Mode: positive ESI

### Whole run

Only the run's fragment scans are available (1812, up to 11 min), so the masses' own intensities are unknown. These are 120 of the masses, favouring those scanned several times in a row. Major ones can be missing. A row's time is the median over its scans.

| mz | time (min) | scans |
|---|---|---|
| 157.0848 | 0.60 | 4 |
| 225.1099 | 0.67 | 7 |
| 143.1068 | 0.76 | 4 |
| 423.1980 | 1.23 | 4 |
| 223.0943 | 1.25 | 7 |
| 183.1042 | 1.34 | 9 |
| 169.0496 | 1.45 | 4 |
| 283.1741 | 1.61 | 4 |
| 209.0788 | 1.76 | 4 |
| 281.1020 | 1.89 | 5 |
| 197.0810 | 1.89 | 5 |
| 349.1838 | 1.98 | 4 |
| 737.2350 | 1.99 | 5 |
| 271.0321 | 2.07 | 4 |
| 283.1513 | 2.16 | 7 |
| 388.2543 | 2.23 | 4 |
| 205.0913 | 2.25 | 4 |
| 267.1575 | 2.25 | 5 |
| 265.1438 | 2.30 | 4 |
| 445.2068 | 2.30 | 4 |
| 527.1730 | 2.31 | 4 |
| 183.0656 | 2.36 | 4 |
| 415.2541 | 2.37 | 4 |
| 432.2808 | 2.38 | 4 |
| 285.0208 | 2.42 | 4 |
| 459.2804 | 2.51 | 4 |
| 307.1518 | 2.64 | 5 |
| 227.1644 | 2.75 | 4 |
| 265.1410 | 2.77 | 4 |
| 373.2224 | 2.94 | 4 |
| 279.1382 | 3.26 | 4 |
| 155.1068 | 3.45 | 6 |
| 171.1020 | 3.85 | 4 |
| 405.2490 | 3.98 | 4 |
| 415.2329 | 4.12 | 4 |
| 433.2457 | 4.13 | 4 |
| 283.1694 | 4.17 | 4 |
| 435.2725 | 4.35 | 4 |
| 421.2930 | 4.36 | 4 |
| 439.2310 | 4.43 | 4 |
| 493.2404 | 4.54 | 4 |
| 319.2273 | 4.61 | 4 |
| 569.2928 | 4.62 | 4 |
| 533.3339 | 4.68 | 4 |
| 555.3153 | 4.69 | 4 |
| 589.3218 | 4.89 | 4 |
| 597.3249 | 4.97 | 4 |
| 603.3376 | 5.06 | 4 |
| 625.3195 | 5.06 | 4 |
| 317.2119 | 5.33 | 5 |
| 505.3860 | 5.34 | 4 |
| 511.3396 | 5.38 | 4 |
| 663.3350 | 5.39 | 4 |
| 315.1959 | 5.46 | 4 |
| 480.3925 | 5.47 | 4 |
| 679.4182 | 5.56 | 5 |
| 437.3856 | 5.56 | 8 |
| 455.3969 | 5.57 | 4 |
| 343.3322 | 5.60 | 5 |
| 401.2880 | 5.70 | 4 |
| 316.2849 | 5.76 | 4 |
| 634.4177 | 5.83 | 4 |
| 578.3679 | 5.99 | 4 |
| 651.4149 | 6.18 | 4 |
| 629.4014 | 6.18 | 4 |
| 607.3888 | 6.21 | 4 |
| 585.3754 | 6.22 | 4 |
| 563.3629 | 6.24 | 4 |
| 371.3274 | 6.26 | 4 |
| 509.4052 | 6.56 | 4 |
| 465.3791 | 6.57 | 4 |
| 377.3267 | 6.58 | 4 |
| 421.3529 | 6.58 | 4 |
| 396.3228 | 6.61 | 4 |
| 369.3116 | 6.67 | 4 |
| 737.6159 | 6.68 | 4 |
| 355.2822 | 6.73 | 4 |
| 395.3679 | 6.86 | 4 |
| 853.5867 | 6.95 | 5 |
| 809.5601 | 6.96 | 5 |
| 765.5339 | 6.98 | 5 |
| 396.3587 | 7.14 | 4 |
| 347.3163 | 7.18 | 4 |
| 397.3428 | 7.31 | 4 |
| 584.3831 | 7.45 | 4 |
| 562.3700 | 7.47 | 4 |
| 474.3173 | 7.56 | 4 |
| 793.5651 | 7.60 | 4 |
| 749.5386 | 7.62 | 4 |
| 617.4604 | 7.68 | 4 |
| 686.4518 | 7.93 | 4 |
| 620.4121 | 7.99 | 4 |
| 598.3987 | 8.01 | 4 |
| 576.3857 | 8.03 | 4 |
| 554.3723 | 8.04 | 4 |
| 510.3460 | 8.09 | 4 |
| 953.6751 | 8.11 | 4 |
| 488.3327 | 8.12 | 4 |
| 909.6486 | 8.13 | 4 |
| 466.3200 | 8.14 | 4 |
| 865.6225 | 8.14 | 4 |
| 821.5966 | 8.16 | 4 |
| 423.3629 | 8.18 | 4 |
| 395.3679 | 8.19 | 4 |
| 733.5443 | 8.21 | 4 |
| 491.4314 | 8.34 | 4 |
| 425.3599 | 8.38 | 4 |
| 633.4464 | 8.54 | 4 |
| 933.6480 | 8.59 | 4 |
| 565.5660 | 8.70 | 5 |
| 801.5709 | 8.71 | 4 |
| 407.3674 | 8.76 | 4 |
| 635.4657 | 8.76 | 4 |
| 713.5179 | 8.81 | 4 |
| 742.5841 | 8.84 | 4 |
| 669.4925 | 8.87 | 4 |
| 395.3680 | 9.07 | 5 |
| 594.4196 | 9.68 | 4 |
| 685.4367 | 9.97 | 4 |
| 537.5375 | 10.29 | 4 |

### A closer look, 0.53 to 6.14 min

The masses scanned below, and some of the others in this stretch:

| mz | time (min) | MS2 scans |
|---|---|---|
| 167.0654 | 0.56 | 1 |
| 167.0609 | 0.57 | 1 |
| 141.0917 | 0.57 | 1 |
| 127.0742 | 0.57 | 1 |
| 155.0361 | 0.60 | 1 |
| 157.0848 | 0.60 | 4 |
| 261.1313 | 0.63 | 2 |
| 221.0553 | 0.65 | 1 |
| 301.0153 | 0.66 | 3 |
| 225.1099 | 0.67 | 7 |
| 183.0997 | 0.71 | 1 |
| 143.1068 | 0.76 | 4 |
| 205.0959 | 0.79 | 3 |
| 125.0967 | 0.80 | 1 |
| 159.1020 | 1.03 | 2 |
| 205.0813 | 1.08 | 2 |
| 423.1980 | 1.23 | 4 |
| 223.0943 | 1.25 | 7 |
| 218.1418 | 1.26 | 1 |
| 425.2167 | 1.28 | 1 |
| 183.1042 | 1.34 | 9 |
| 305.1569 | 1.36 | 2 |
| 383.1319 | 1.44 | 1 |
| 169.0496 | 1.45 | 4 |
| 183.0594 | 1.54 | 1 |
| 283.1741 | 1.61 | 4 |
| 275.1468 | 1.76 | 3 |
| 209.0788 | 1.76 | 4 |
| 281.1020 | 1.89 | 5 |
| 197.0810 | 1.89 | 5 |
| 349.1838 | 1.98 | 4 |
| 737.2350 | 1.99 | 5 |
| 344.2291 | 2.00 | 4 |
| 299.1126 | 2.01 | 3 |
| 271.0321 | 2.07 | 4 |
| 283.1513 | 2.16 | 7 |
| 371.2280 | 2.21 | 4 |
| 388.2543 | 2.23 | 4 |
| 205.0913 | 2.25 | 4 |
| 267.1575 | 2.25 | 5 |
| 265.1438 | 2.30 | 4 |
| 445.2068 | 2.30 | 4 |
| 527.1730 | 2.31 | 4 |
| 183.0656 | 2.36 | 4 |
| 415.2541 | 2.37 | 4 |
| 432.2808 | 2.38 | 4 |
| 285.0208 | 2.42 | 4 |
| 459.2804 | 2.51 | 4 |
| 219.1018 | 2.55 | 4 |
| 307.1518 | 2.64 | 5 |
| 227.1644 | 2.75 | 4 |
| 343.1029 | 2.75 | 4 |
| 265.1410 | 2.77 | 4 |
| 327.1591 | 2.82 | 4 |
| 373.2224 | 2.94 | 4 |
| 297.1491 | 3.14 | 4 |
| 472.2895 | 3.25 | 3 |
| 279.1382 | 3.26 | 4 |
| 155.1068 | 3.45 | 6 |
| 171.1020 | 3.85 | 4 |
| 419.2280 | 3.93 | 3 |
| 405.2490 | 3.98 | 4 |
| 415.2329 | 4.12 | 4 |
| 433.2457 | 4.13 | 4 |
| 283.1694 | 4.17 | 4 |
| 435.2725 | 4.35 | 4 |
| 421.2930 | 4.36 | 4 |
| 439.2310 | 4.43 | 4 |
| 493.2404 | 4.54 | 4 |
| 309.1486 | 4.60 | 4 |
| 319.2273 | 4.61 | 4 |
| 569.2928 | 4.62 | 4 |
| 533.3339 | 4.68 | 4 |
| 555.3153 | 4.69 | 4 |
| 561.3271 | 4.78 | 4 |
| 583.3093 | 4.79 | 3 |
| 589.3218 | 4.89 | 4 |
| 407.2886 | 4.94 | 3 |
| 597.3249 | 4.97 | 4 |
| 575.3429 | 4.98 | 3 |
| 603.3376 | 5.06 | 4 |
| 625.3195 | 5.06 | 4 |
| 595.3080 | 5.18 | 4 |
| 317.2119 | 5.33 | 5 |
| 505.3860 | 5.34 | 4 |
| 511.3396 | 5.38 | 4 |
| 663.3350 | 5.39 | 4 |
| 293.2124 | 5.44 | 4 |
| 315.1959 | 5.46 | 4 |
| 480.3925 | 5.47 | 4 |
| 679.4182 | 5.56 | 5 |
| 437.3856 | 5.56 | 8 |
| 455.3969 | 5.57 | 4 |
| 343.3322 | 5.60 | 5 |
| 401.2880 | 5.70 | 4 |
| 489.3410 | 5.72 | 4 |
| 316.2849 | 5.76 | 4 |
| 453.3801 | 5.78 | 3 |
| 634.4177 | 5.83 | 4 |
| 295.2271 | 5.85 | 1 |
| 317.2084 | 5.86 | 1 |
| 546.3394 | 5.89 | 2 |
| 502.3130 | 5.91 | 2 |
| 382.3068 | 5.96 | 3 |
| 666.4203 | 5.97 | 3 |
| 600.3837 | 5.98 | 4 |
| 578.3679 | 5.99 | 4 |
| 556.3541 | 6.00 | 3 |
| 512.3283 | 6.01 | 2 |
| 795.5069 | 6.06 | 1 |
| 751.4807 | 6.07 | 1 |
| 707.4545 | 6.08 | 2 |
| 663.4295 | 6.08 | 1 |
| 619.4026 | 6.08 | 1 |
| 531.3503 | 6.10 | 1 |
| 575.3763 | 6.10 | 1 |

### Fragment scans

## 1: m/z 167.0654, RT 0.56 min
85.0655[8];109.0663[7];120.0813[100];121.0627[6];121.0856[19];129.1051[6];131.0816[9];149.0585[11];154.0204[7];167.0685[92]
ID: Fragments with one fitting formula: 120.0813 C8H10N+.

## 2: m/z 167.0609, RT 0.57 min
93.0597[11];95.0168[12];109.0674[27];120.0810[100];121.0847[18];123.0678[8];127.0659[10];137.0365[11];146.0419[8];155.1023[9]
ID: Mass differences fit C2H2O3 to 93.0597.

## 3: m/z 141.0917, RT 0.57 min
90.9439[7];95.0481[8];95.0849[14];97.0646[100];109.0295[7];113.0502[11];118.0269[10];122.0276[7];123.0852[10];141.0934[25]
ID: Composition C8H13O2+; not identified further. A better scan would help confirm this.
Annotated peaks: m/z 95.0481 C6H7O+ (C2H6O lost); m/z 95.0849 C7H11+ (CH2O2 lost); m/z 97.0646 C6H9O+ (C2H4O lost)

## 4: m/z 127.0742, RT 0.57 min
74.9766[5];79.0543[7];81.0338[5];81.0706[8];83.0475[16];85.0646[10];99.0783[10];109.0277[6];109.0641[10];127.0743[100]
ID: Mass differences fit H2O to 109.0641, CO to 99.0783, C2H2O to 85.0646. Fragments with one fitting formula: 85.0646 C5H9O+, 81.0338 C5H5O+, 79.0543 C6H7+.

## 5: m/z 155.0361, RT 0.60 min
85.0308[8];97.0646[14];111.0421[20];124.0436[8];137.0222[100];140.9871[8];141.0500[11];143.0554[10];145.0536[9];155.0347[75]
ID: No confident match or formula.

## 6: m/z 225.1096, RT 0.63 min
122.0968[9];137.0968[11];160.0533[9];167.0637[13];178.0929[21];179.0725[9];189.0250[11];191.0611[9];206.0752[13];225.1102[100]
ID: Fragments with one fitting formula: 122.0968 C8H12N+.

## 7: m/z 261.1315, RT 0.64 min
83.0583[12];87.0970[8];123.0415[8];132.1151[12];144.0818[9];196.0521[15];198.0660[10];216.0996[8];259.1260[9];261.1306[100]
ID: Best ion formula, uncertain: C10H22NaO6+. This ion alone may not settle the call.

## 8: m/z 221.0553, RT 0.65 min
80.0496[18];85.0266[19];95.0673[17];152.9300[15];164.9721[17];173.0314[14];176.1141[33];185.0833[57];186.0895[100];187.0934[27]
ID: Fragments with one fitting formula: 80.0496 C5H6N+.

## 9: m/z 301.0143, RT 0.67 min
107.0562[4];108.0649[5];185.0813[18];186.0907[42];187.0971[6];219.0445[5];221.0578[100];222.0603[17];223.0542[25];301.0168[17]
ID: Mass differences fit SO3 to 221.0578.

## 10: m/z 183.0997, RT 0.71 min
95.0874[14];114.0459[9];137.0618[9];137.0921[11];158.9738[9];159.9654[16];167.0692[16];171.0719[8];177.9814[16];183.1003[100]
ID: Reads as inorganic or metal-containing ion. A better scan would help confirm this.

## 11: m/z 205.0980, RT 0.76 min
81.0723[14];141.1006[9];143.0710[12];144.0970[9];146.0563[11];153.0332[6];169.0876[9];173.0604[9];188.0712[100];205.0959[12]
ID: Likely formula C11H12N2O2 ([M+H]+, ion C11H13N2O2+). A better scan would help confirm this.
Annotated peaks: m/z 188.0712 C11H10NO2+ (NH3 lost); m/z 205.0959 precursor
Ranked candidates for C11H12N2O2 [M+H]+: 13% 2-(1H-indol-3-ylmethylamino)acetic acid, O=C(O)CNCc1c[nH]c2ccccc12; 7% Tryptophan, NC(Cc1c[nH]c2ccccc12)C(=O)O; 80% other

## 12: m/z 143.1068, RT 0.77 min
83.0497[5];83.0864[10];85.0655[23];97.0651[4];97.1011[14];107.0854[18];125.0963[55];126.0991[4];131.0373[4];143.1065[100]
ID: Likely formula C8H14O2 ([M+H]+, ion C8H15O2+). A better scan would help confirm this.
Annotated peaks: m/z 83.0497 C5H7O+ (C3H8O lost); m/z 85.0655 C5H9O+ (C3H6O lost); m/z 97.0651 C6H9O+ (C2H6O lost); m/z 97.1011 C7H13+ (CH2O2 lost); m/z 107.0854 C8H11+ (2 H2O lost); m/z 125.0963 C8H13O+ (H2O lost); m/z 143.1065 precursor
Ranked candidates for C8H14O2 [M+H]+: 28% CCCC1CCCC(=O)O1; 9% gamma-Octanolactone, CCCCC1CCC(=O)O1; 6% 4-butyloxolan-2-one, CCCCC1COC(=O)C1; 57% other

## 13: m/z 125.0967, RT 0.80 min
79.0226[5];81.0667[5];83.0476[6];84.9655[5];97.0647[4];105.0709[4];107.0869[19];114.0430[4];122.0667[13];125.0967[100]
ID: Best ion formula, uncertain: C8H13O+. A better scan would help confirm this.

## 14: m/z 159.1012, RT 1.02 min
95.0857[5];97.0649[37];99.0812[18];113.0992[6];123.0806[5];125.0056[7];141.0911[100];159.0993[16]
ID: Likely formula C8H14O3 ([M+H]+, ion C8H15O3+). A better scan would help confirm this.
Annotated peaks: m/z 95.0857 C7H11+ (CH2O2 + H2O lost); m/z 97.0649 C6H9O+ (C2H6O2 lost); m/z 99.0812 C6H11O+ (C2H4O2 lost); m/z 123.0806 C8H11O+ (2 H2O lost); m/z 141.0911 C8H13O2+ (H2O lost)

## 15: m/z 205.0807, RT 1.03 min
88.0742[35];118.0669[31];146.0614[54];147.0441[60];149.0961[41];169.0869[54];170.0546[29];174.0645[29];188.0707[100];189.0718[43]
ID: No annotation.

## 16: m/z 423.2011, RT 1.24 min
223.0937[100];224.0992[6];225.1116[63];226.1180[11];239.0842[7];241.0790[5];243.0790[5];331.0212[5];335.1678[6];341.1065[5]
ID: Best ion formula, uncertain: C20H32NaO8+. A better scan would help confirm this.
Annotated peaks: m/z 223.0937 C10H16NaO4+; m/z 225.1116 C12H17O4+; m/z 335.1678 C13H28NaO8+ (C7H4 lost)

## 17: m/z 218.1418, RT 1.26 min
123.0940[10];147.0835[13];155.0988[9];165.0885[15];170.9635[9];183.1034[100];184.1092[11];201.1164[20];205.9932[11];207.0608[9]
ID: Mass differences fit H2O + NH3 to 183.1034.

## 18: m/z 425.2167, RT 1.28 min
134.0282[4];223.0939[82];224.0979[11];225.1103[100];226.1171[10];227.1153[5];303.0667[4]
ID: Best ion formula, uncertain: C23H29N4O4+. A better scan would help confirm this.
Annotated peaks: m/z 223.0939 C10H13N3O3+•; m/z 225.1103 C10H15N3O3+•

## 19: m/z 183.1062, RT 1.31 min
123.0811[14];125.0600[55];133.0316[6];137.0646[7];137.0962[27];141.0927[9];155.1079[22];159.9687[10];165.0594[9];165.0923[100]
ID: No confident match or formula.

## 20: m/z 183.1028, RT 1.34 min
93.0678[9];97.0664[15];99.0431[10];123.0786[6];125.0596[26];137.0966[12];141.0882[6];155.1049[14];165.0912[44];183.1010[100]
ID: Mass differences fit H2O to 165.0912, CH2O2 to 137.0966. Fragments with one fitting formula: 165.0912 C10H13O2+, 125.0596 C7H9O2+.

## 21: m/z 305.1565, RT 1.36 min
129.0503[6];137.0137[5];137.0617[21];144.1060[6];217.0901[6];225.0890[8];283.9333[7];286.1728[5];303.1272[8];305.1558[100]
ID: Composition C12H26NaO7+; not identified further. This ion alone may not settle the call.

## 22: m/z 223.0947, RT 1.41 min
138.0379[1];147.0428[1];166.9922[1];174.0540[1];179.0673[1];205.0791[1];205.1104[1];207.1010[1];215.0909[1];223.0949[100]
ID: Best ion formula, uncertain: C10H16NaO4+. A better scan would help confirm this.

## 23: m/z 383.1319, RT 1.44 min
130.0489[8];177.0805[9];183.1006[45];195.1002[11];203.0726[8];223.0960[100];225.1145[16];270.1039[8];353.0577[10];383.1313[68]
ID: Best ion formula, uncertain: C16H24NaO9+. A better scan would help confirm this.
Annotated peaks: m/z 183.1006 C10H15O3+; m/z 195.1002 C11H15O3+; m/z 223.0960 C12H15O4+; m/z 383.1313 precursor
Ranked candidates for C16H24O9 [M+Na]+: 10% Deoxyloganic acid (Not validated), CC1CCC2C(C(=O)O)=COC(OC3OC(CO)C(O)C(O)C3O)C12; 90% other

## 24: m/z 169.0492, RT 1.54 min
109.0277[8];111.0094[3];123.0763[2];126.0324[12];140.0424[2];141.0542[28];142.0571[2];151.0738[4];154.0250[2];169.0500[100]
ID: [M+H]+ of C8H8O4; best candidate, uncertain: 2,6-Dimethoxyquinone, COC1=CC(=O)C=C(OC)C1=O. Class: Organooxygen compounds. A better scan would help confirm this.
Annotated peaks: m/z 109.0277 C6H5O2+ (C2H4O2 lost); m/z 141.0542 C7H9O3+ (CO lost); m/z 169.0500 precursor
Ranked candidates for C8H8O4 [M+H]+: 68% 2,6-Dimethoxyquinone, COC1=CC(=O)C=C(OC)C1=O; 7% 2,5-Dimethoxy-1,4-benzoquinone, COC1=CC(=O)C(OC)=CC1=O; 3% 3,5-dimethoxycyclohexa-3,5-diene-1,2-dione, COC1=CC(=O)C(=O)C(OC)=C1; 3% 4,5-dimethoxycyclohexa-3,5-diene-1,2-dione, COC1=CC(=O)C(=O)C=C1OC; 19% other

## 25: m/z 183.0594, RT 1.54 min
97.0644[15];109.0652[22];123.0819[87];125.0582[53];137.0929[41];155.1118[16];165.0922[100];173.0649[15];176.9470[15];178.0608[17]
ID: Fragments with one fitting formula: 109.0652 C7H9O+.

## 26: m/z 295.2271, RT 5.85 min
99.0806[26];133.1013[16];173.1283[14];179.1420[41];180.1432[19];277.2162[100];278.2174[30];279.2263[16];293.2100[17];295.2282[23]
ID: A weak lead: FA 18:3;O, C18H30O3, [M+H]+.
Annotated peaks: m/z 99.0806 C6H11O+; m/z 133.1013 C10H13+; m/z 179.1420 C12H19O+; m/z 277.2162 C18H29O2+ (H2O lost); m/z 295.2282 precursor

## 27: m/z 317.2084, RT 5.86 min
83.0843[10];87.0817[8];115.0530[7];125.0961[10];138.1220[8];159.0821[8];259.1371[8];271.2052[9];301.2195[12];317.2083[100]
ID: Appears at about the same time as scan 26, and together they fit one molecule, C18H30O3, as [M+H]+ there and [M+Na]+ here. So this ion is probably C18H30NaO3+.

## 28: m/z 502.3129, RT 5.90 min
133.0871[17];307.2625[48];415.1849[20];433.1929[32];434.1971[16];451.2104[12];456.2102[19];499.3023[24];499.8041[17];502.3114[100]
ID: Best ion formula, uncertain: C27H45NNaO6+. A better scan would help confirm this.

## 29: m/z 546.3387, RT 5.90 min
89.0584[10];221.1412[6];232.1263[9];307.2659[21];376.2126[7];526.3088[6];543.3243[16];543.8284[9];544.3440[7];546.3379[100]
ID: No annotation.

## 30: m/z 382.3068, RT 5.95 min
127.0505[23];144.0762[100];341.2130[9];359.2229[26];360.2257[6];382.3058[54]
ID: Best ion formula, uncertain: C21H40N3O3+. A better scan would help confirm this.
Annotated peaks: m/z 127.0505 C5H7N2O2+; m/z 144.0762 C5H10N3O2+; m/z 382.3058 precursor

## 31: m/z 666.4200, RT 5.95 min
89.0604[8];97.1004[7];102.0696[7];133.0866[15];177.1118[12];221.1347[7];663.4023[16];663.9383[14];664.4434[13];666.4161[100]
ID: Fragments with one fitting formula: 97.1004 C7H13+.

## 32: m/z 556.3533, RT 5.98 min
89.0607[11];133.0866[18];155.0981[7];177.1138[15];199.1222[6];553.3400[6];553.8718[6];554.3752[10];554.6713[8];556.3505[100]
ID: Unknown.

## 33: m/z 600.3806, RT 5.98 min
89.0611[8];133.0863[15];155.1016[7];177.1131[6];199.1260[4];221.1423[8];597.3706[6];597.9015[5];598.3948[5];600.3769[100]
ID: Fragments with one fitting formula: 133.0863 C6H13O3+.

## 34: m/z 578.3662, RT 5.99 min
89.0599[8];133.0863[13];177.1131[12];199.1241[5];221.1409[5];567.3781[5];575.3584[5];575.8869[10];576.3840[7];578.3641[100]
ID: Fragments with one fitting formula: 133.0863 C6H13O3+, 89.0599 C4H9O2+.

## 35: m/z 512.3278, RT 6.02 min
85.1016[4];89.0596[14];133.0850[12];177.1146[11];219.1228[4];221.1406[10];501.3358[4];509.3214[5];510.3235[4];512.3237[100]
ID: Fragments with one fitting formula: 89.0596 C4H9O2+, 85.1016 C6H13+.

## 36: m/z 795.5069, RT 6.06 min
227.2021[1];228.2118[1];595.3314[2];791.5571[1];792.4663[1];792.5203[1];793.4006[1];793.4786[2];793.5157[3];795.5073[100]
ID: Composition C38H76NaO15+; not identified further. This ion alone may not settle the call.

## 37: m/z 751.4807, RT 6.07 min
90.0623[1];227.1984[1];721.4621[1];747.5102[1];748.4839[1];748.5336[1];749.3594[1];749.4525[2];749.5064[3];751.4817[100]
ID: Best ion formula, uncertain: C36H72NaO14+. A better scan would help confirm this.

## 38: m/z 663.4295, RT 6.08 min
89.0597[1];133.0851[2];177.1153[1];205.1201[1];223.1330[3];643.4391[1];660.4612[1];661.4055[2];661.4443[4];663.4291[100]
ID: Composition C32H64NaO12+; not identified further. This ion alone may not settle the call.

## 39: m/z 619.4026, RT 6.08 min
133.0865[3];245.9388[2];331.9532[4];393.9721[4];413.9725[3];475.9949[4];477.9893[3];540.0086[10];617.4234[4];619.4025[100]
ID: Best ion formula, uncertain: C30H60NaO11+. A better scan would help confirm this.

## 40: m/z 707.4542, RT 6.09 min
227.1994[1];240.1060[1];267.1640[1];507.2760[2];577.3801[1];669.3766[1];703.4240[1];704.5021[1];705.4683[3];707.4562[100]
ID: Best ion formula, uncertain: C34H68NaO13+. A better scan would help confirm this.

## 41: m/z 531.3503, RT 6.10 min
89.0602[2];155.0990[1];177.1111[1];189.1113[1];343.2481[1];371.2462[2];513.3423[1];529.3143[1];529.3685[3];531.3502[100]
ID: Best ion formula, uncertain: C26H52NaO9+. This ion alone may not settle the call.

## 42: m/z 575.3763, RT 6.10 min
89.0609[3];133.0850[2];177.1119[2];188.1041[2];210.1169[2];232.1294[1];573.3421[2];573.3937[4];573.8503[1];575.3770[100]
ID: Best ion formula, uncertain: C28H56NaO10+. A better scan would help confirm this.

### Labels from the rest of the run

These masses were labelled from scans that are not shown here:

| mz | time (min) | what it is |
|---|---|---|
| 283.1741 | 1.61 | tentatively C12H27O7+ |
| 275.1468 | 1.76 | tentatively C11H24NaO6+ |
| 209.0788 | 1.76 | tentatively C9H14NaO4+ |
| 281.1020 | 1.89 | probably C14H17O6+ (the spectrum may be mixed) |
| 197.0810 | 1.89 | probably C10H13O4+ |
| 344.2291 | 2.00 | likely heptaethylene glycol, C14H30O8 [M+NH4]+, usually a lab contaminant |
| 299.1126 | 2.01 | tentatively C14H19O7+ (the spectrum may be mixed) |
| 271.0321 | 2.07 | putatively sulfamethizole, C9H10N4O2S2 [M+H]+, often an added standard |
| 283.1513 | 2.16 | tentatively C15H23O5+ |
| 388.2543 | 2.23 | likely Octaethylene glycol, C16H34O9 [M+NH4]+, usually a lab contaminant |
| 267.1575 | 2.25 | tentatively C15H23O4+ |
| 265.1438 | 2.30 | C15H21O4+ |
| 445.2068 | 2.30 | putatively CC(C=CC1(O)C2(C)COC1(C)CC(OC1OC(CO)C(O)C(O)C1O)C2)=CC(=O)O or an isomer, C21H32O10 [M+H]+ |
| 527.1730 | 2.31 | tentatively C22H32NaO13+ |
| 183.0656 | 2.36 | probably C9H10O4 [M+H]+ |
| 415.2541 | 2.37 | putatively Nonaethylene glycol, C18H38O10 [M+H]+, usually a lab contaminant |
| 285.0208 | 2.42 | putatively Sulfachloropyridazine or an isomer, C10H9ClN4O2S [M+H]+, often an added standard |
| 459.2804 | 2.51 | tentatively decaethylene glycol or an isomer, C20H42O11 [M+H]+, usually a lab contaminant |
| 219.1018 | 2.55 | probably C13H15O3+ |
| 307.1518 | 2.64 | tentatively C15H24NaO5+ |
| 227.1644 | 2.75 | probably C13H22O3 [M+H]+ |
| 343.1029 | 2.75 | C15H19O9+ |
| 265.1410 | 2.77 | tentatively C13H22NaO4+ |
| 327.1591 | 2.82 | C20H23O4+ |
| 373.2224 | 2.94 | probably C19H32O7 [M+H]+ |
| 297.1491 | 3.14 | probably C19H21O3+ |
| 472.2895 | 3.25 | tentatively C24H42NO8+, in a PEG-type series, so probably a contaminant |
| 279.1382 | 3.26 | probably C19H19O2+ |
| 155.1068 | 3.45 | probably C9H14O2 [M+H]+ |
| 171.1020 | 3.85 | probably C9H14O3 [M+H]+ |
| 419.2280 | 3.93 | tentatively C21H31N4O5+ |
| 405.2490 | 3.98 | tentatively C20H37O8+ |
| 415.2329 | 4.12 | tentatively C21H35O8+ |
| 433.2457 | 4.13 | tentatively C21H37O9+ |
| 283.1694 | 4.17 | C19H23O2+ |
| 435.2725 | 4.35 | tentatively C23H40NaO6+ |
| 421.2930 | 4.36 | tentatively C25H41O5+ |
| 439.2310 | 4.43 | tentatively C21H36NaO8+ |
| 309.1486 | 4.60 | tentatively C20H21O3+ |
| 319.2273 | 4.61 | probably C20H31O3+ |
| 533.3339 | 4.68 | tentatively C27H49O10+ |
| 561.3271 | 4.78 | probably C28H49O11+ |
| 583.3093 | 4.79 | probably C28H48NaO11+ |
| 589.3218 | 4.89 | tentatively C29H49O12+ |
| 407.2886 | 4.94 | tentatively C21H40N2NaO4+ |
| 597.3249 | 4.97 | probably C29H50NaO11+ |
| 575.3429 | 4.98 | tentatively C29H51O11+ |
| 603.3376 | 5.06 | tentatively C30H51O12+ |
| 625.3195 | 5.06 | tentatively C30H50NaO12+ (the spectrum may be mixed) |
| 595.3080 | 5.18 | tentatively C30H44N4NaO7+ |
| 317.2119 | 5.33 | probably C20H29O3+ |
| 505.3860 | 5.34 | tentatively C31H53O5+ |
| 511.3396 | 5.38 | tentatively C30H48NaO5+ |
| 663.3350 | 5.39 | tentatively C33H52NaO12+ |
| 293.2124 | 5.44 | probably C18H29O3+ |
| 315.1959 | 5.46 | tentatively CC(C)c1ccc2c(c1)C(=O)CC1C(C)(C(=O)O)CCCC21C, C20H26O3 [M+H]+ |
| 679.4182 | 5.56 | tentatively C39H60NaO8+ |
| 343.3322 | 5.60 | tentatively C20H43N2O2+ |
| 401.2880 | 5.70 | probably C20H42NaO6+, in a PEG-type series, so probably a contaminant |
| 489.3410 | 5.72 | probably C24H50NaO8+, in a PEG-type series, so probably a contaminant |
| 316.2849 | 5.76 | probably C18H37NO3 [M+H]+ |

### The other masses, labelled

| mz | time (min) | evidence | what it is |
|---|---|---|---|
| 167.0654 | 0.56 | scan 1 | no label |
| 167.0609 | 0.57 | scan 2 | no label |
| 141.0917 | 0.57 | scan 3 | probably C8H13O2+ |
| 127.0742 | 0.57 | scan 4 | no label |
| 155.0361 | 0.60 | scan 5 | no label |
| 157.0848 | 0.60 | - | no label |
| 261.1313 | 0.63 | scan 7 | tentatively C10H22NaO6+ |
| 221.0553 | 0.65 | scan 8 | no label |
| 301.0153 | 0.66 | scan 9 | no label |
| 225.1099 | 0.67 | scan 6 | no label |
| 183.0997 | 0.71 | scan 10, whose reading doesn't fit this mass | no label |
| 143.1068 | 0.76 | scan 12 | probably C8H14O2 [M+H]+ |
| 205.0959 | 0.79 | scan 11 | probably C11H12N2O2 [M+H]+ |
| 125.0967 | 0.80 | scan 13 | tentatively C8H13O+ |
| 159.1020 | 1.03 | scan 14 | probably C8H14O3 [M+H]+ |
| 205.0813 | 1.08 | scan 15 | no label |
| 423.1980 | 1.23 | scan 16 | tentatively C20H32NaO8+ |
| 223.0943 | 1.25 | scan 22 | tentatively C10H16NaO4+ |
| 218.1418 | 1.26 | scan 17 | no label |
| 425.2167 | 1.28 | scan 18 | tentatively C23H29N4O4+ |
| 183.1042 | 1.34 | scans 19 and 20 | no label |
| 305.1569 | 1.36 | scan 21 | probably C12H26NaO7+ |
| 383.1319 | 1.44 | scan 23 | tentatively C16H24NaO9+ |
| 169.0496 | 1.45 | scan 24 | tentatively 2,6-Dimethoxyquinone, C8H8O4 [M+H]+ |
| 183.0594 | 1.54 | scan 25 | no label |
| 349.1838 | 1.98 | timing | probably [M+Na]+ of the molecule that gives 344.2291 (likely heptaethylene glycol), usually a lab contaminant |
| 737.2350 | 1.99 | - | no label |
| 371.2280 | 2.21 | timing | probably [M+H]+ of the molecule that gives 388.2543 (likely Octaethylene glycol), usually a lab contaminant |
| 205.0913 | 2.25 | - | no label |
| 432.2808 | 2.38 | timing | probably [M+NH4]+ of the molecule that gives 415.2541 (putatively Nonaethylene glycol), usually a lab contaminant |
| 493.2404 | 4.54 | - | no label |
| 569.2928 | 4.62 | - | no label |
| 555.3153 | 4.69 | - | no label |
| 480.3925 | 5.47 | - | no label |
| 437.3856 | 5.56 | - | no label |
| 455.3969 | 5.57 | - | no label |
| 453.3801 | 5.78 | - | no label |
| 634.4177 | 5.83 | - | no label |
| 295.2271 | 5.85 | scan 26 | tentatively FA 18:3;O, C18H30O3 [M+H]+ |
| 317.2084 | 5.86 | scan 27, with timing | probably [M+Na]+ of the molecule that gives 295.2271 (tentatively FA 18:3;O) |
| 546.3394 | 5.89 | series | probably an ethoxylated polymer, one of a series with steps of C2H4O |
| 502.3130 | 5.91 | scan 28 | tentatively C27H45NNaO6+, in a PEG-type series, so probably a contaminant |
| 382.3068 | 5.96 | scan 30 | tentatively C21H40N3O3+ |
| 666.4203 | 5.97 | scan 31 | no label |
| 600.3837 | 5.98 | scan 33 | no label |
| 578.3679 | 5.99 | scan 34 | no label |
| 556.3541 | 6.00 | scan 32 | no label |
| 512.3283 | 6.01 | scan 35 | no label |
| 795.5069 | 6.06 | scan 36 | probably C38H76NaO15+, in a PEG-type series, so probably a contaminant |
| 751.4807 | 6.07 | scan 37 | tentatively C36H72NaO14+, in a PEG-type series, so probably a contaminant |
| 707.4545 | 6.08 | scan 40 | tentatively C34H68NaO13+, in a PEG-type series, so probably a contaminant |
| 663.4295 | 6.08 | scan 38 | probably C32H64NaO12+, in a PEG-type series, so probably a contaminant |
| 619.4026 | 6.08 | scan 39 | tentatively C30H60NaO11+, in a PEG-type series, so probably a contaminant |
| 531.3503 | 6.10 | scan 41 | tentatively C26H52NaO9+, in a PEG-type series, so probably a contaminant |
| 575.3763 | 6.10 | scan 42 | tentatively C28H56NaO10+, in a PEG-type series, so probably a contaminant |

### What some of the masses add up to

- At 2.00 min, 2 masses probably come from one molecule, likely heptaethylene glycol (C14H30O8), usually a lab contaminant: 344.2291 [M+NH4]+ and 349.1838 [M+Na]+.
- At 2.23 min, 2 masses probably come from one molecule, likely Octaethylene glycol (C16H34O9), usually a lab contaminant: 388.2543 [M+NH4]+ and 371.2280 [M+H]+.
- At 2.37 min, 2 masses probably come from one molecule, putatively Nonaethylene glycol (C18H38O10), usually a lab contaminant: 415.2541 [M+H]+ and 432.2808 [M+NH4]+.
- At 5.85 min, 2 masses probably come from one molecule, tentatively FA 18:3;O (C18H30O3): 295.2271 [M+H]+ and 317.2084 [M+Na]+.